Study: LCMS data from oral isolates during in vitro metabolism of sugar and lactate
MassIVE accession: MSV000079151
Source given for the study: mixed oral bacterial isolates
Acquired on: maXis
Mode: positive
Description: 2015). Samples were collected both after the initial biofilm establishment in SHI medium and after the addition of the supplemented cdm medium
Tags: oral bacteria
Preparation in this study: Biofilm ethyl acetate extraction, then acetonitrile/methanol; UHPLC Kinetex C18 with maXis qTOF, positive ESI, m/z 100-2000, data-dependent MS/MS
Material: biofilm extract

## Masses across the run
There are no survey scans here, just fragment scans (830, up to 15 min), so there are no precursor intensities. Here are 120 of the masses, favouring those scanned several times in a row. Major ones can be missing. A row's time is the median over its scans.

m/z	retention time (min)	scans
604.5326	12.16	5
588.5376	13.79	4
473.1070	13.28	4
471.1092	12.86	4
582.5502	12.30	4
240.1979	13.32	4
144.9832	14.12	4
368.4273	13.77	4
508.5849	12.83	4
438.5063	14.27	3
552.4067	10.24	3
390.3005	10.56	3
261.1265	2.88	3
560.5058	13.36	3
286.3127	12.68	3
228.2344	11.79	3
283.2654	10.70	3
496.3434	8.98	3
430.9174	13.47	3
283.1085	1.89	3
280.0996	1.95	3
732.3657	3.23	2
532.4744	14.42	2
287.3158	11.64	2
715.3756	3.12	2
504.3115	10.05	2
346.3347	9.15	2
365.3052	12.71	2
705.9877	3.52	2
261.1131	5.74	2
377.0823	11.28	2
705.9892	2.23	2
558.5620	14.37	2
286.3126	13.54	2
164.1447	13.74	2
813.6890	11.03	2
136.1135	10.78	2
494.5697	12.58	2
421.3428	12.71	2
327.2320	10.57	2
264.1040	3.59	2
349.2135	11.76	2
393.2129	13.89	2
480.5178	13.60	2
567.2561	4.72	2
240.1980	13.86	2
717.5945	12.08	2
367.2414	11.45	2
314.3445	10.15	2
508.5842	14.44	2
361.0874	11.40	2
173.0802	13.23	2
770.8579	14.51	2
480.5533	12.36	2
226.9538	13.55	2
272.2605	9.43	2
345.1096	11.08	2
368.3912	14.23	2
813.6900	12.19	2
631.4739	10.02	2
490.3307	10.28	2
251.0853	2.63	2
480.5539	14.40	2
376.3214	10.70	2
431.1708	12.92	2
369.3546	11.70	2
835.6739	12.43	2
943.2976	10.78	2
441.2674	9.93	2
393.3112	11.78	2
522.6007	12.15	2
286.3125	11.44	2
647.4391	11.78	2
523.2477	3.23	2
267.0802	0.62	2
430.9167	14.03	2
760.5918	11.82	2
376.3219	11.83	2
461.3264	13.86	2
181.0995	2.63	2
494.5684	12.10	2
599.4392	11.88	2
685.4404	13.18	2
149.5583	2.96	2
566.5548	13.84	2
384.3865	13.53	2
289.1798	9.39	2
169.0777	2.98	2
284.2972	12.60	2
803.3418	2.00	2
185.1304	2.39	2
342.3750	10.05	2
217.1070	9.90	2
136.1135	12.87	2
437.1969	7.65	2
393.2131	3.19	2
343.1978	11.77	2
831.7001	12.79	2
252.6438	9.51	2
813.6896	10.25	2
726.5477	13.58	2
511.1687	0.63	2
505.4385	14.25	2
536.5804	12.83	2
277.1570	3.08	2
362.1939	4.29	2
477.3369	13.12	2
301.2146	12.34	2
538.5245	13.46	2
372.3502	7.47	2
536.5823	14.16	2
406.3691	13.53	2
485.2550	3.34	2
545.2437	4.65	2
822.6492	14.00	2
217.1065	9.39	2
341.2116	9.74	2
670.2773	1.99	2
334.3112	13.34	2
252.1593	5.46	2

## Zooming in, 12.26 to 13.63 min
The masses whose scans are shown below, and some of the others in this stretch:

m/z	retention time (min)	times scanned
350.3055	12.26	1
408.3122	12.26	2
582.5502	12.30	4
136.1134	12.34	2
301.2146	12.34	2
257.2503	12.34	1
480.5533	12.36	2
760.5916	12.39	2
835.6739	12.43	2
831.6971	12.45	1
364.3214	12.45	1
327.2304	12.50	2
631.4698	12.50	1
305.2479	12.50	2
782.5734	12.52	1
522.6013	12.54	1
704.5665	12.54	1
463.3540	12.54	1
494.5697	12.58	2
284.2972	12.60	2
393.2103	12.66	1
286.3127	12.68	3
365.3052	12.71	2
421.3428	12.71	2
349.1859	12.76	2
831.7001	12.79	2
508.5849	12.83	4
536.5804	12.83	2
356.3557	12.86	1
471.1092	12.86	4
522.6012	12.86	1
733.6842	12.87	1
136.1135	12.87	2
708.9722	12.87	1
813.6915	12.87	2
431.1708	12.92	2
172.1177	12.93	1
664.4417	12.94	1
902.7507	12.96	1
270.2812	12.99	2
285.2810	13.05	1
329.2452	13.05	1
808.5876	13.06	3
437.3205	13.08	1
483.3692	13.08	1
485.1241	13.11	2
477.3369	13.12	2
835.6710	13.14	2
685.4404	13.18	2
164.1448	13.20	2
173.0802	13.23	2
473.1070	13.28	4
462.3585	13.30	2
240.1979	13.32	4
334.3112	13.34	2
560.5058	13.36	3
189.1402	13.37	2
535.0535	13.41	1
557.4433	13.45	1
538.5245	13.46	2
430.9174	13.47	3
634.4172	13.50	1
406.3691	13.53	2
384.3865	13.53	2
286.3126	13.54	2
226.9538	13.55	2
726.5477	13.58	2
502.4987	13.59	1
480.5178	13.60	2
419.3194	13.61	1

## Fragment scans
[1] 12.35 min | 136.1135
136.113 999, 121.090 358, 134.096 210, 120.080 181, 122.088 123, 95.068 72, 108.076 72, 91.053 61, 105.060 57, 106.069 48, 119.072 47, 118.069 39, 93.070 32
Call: The ion is C9H14N+.

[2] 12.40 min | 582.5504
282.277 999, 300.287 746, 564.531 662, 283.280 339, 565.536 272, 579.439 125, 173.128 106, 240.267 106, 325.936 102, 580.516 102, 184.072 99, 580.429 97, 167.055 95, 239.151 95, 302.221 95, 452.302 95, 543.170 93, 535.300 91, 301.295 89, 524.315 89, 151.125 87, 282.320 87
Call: C36H72NO4+; most likely C36H71NO4 as [M+H]+. No structure assigned.
Annotated peaks: 240.267 C16H34N+; 282.277 C18H36NO+; 300.287 C18H38NO2+; 564.531 C36H70NO3+ (H2O lost)

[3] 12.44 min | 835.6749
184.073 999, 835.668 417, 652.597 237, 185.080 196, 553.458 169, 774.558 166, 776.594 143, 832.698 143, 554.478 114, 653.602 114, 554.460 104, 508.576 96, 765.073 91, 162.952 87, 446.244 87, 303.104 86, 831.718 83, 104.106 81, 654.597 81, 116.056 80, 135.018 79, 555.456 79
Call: Best ion formula, uncertain: C49H92N2O6P+. Likely class: Sphingolipids.
Annotated peaks: 104.106 C5H14NO+; 162.952 C2N2O5P+; 184.073 C5H15NO4P+; 508.576 C35H74N+; 776.594 C46H83NO6P+ (C3H9N lost); 835.668 C49H92N2O6P+ (precursor)

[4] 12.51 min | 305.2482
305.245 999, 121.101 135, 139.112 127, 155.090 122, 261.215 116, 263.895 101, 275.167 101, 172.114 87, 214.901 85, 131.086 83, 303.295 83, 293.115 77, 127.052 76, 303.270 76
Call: The ion is C18H34NaO2+. Another ion of the same compound would help confirm this.

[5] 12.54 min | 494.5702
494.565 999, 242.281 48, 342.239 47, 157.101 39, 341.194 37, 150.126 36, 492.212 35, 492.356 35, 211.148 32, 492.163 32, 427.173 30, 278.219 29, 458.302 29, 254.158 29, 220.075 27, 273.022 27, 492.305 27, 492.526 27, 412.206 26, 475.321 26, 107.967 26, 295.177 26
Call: Best ion formula, uncertain: C34H72N+. This scan alone may not settle the call.

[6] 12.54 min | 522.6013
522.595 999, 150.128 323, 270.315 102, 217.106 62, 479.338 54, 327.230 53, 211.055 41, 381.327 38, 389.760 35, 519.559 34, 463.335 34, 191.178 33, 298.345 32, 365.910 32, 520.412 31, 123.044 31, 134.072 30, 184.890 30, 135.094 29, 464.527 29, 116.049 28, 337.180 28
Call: Best ion formula, uncertain: C36H76N+. This scan alone may not settle the call.

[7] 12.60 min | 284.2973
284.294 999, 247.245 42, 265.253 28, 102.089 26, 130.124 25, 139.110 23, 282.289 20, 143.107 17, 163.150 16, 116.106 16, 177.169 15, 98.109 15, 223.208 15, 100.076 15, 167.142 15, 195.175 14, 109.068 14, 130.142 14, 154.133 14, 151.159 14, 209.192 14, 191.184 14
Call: The ion is C18H38NO+. This scan alone may not settle the call.

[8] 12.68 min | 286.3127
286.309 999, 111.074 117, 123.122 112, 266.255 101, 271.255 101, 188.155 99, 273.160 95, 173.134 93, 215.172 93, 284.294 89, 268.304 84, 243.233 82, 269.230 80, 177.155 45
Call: Best ion formula, uncertain: C18H40NO+. This scan alone may not settle the call.

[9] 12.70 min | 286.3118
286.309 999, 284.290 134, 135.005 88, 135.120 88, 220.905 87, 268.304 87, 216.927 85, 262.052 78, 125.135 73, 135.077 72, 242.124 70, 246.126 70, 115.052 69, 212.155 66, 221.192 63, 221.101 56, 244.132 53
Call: Best ion formula, uncertain: C18H40NO+. This scan alone may not settle the call.

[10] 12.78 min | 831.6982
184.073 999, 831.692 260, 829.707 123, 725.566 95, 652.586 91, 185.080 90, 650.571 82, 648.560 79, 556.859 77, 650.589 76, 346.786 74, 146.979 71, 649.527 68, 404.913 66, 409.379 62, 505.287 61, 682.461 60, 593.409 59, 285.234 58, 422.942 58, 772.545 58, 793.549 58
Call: Tentatively the lipid SM 42:0;O4 (C47H97N2O8P, [M+H-H2O]+).
Annotated peaks: 185.080 C9H13O4+; 649.527 C35H74N2O6P+ (C12H22O lost); 831.692 C47H96N2O7P+ (precursor)

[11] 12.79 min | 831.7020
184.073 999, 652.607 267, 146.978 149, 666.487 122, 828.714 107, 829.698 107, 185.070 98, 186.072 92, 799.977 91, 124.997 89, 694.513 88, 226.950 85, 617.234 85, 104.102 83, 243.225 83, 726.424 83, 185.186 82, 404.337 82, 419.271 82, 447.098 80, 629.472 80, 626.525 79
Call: Best ion formula, uncertain: C47H96N2O7P+. This scan alone may not settle the call.
Annotated peaks: 124.997 C4HN2O3+; 626.525 C37H73NO4P+

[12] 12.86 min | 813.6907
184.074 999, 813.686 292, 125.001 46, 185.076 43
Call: Likely the lipid SM 42:2;O2 (C47H93N2O6P, [M+H]+).
Annotated peaks: 125.001 C2H6O4P+; 813.686 C47H94N2O6P+ (precursor)

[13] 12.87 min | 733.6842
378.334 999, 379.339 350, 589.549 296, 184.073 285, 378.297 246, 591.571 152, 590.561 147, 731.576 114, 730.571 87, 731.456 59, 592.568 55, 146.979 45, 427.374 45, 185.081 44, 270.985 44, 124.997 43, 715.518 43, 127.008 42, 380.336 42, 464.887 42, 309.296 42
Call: Best ion formula, uncertain: C44H90N2NaO4+. This scan alone may not settle the call.
Annotated peaks: 185.081 C9H13O4+; 427.374 C26H51O4+; 589.549 C37H74NaO3+ (C7H16N2O lost)

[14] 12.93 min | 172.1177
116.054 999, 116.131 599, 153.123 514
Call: Best ion formula, uncertain: C9H18NS+. Much of the strong signal is not assigned to this ion.

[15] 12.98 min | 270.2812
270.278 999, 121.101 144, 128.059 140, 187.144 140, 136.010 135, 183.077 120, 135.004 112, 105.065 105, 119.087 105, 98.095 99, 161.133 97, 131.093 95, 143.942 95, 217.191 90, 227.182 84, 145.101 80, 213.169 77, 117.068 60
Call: Best ion formula, uncertain: C17H36NO+. This scan alone may not settle the call.

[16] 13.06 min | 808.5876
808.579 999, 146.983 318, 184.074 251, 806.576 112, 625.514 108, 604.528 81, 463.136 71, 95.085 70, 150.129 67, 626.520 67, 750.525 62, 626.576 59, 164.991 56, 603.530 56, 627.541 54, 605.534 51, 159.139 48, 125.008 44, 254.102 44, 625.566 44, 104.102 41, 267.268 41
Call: Likely the lipid PC 38:5 (C46H82NO8P, [M+H]+).
Annotated peaks: 95.085 C7H11+; 146.983 C4H4O4P+; 150.129 C10H16N+; 159.139 C9H19O2+; 254.102 C12H16NO5+; 267.268 C18H35O+; 604.528 C38H70NO4+; 625.566 C39H78O3P+ (C7H5NO5 lost); 808.579 C46H83NO8P+ (precursor)

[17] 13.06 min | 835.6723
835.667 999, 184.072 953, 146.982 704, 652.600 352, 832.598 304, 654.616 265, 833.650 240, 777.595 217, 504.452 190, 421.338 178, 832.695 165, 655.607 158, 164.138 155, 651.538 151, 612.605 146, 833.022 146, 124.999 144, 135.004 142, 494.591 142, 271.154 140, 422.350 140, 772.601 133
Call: Best ion formula, uncertain: C49H92N2O6P+. Likely class: Sphingolipids.
Annotated peaks: 146.982 C4H4O4P+; 184.072 C5H15NO4P+; 504.452 C29H63NO3P+; 612.605 C42H78NO+; 651.538 C35H76N2O6P+ (C14H16 lost); 772.601 C47H83NO5P+; 777.595 C45H82N2O6P+ (C4H10 lost); 835.667 C49H92N2O6P+ (precursor)

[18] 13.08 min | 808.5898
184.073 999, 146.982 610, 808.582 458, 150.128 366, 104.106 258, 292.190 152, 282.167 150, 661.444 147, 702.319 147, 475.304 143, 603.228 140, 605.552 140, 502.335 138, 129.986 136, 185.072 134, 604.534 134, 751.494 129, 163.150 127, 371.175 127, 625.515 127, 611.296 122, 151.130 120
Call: Best ion formula, uncertain: C46H83NO8P+. Likely class: Glycerophospholipids.
Annotated peaks: 104.106 C5H14NO+; 146.982 C4H4O4P+; 150.128 C10H16N+; 292.190 C17H26NO3+; 605.552 C39H73O4+; 808.582 C46H83NO8P+ (precursor)

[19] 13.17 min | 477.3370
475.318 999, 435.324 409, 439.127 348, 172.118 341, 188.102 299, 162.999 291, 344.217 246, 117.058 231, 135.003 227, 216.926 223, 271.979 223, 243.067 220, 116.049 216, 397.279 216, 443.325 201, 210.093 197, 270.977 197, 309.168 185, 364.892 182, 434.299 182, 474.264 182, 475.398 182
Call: Neutral losses: C2H2O to 435.324.

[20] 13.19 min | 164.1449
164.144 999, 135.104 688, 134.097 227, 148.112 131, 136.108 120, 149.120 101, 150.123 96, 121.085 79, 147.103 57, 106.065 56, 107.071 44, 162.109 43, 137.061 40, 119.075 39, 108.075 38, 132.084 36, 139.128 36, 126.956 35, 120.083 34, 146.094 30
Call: C11H18N+; most likely C11H17N as [M+H]+. No structure assigned. This scan alone may not settle the call.
Annotated peaks: 106.065 C7H8N+ (C4H10 lost); 134.097 C9H12N+ (C2H6 lost); 148.112 C10H14N+ (CH4 lost); 164.144 C11H18N+ (precursor)

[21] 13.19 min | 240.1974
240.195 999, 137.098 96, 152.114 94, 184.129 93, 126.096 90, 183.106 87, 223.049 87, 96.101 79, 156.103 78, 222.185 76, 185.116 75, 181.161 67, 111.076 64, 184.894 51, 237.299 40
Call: Best ion formula, uncertain: C14H26NO2+. This scan alone may not settle the call.

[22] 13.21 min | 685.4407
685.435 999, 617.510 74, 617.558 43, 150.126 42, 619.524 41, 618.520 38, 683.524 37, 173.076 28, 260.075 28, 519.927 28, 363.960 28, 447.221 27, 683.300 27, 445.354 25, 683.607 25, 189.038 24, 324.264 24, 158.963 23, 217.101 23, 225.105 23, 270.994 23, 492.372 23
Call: Best ion formula, uncertain: C42H63NaO4P+. Another ion of the same compound would help confirm this.

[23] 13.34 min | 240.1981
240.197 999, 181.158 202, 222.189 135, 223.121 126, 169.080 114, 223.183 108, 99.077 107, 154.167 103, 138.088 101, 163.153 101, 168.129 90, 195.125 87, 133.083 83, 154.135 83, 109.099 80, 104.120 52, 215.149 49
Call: Best ion formula, uncertain: C14H26NO2+. This scan alone may not settle the call.

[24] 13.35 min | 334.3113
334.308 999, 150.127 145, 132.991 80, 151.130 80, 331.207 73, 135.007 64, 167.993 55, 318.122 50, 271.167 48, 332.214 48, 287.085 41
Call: Best ion formula, uncertain: C20H41NNaO+. Another ion of the same compound would help confirm this.

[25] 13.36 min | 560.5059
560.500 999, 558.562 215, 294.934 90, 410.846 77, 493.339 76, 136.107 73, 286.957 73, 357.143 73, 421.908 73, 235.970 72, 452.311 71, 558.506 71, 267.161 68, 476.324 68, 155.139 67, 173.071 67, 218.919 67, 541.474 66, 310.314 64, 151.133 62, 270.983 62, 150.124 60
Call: Best ion formula, uncertain: C34H67NNaO3+. Another ion of the same compound would help confirm this.

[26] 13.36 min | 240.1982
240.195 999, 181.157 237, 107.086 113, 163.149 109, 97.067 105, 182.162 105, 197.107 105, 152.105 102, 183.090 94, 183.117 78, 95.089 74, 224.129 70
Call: Best ion formula, uncertain: C14H26NO2+. This scan alone may not settle the call.

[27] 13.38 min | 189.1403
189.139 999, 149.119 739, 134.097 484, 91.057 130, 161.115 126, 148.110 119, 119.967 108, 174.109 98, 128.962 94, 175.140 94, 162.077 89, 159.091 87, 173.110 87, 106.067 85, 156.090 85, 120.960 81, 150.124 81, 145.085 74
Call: The ion is C12H17N2+. This scan alone may not settle the call.
Annotated peaks: 106.067 C7H8N+ (C5H9N lost); 134.097 C9H12N+ (C3H5N lost); 148.110 C10H14N+ (C2H3N lost); 159.091 C10H11N2+ (C2H6 lost); 189.139 C12H17N2+ (precursor)

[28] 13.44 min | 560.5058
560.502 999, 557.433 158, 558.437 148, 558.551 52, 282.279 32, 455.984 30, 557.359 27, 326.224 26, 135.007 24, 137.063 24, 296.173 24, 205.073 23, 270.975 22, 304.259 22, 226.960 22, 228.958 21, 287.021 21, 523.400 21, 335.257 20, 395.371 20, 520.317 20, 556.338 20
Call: The ion is C34H67NNaO3+. Another ion of the same compound would help confirm this.

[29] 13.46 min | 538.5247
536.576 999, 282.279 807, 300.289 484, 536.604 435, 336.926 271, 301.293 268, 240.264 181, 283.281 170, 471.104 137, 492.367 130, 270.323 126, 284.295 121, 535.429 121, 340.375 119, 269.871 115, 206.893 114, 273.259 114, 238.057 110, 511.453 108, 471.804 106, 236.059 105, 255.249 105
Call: The ion is C34H68NO3+. This scan alone may not settle the call. Much of the strong signal is not assigned to this ion.

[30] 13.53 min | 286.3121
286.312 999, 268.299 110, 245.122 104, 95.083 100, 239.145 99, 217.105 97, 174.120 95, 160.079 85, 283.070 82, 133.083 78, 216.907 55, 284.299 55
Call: Best ion formula, uncertain: C18H40NO+.

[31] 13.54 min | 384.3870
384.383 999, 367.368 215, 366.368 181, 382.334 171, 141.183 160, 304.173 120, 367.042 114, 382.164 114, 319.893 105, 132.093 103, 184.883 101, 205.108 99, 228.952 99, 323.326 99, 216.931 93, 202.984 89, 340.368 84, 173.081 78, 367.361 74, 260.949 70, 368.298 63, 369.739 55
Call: Best ion formula, uncertain: C24H50NO2+. This scan alone may not settle the call.

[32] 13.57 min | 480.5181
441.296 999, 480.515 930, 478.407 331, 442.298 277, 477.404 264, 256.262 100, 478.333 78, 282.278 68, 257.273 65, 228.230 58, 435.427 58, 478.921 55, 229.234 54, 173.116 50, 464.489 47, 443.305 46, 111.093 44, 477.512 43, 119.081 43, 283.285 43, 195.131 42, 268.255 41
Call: Best ion formula, uncertain: C32H66NO+. This scan alone may not settle the call. Much of the strong signal is not assigned to this ion.

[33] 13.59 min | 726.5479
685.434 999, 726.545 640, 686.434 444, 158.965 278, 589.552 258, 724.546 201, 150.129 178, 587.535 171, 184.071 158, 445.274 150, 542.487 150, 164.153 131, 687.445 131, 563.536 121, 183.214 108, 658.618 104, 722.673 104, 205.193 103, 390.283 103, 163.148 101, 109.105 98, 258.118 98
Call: Best ion formula, uncertain: C39H78NNaO7P+. Another ion of the same compound would help confirm this.

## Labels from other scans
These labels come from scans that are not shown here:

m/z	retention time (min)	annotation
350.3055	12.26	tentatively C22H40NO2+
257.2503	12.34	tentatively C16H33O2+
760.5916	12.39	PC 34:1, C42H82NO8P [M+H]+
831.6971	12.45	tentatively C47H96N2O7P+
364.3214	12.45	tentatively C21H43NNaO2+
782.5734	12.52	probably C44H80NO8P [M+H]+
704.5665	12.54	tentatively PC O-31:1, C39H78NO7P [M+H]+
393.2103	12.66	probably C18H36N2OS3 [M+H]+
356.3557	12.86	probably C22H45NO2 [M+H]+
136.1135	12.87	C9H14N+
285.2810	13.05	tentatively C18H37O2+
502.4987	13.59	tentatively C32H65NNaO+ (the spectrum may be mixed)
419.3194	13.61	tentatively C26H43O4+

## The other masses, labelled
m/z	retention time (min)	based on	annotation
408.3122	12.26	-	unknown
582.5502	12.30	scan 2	probably C36H71NO4 [M+H]+
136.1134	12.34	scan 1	probably C9H14N+
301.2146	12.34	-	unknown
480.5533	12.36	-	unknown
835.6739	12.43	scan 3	tentatively C49H92N2O6P+
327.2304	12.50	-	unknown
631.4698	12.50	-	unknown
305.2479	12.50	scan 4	probably C18H34NaO2+
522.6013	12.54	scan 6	tentatively C36H76N+
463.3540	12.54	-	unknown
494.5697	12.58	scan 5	tentatively C34H72N+
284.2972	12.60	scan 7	probably C18H38NO+
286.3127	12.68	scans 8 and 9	tentatively C18H40NO+
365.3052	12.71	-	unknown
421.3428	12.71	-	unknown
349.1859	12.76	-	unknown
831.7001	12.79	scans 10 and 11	tentatively SM 42:0;O4, C47H97N2O8P [M+H-H2O]+
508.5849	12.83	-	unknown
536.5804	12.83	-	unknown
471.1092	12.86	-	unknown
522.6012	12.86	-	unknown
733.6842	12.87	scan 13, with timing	probably [2M+Na]+ of the molecule that gives 356.3557 (C22H45NO2)
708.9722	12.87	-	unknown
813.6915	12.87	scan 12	likely SM 42:2;O2, C47H93N2O6P [M+H]+
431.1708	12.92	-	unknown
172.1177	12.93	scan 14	tentatively C9H18NS+ (the spectrum may be mixed)
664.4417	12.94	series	probably an ethoxylated polymer, in a series 44.026 Da apart in neutral mass
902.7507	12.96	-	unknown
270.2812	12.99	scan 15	tentatively C17H36NO+
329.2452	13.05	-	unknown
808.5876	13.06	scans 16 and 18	likely PC 38:5, C46H82NO8P [M+H]+
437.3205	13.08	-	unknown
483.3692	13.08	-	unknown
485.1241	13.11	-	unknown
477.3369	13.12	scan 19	unknown
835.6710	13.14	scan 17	tentatively C49H92N2O6P+
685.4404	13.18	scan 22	tentatively C42H63NaO4P+
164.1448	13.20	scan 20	probably C11H17N [M+H]+
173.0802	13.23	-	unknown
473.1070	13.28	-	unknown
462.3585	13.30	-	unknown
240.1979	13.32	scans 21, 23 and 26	tentatively C14H26NO2+
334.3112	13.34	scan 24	tentatively C20H41NNaO+
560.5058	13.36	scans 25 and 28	tentatively C34H67NNaO3+
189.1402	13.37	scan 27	probably C12H17N2+
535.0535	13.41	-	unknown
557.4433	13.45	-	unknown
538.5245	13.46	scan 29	probably C34H68NO3+ (the spectrum may be mixed)
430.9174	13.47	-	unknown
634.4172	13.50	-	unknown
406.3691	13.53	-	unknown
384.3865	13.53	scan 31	tentatively C24H50NO2+
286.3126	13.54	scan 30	tentatively C18H40NO+
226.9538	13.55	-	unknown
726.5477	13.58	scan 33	tentatively C39H78NNaO7P+
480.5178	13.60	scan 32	tentatively C32H66NO+ (the spectrum may be mixed)

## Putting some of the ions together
- At 12.86 min, 2 masses probably come from one molecule, C22H45NO2: 356.3557 [M+H]+ and 733.6842 [2M+Na]+.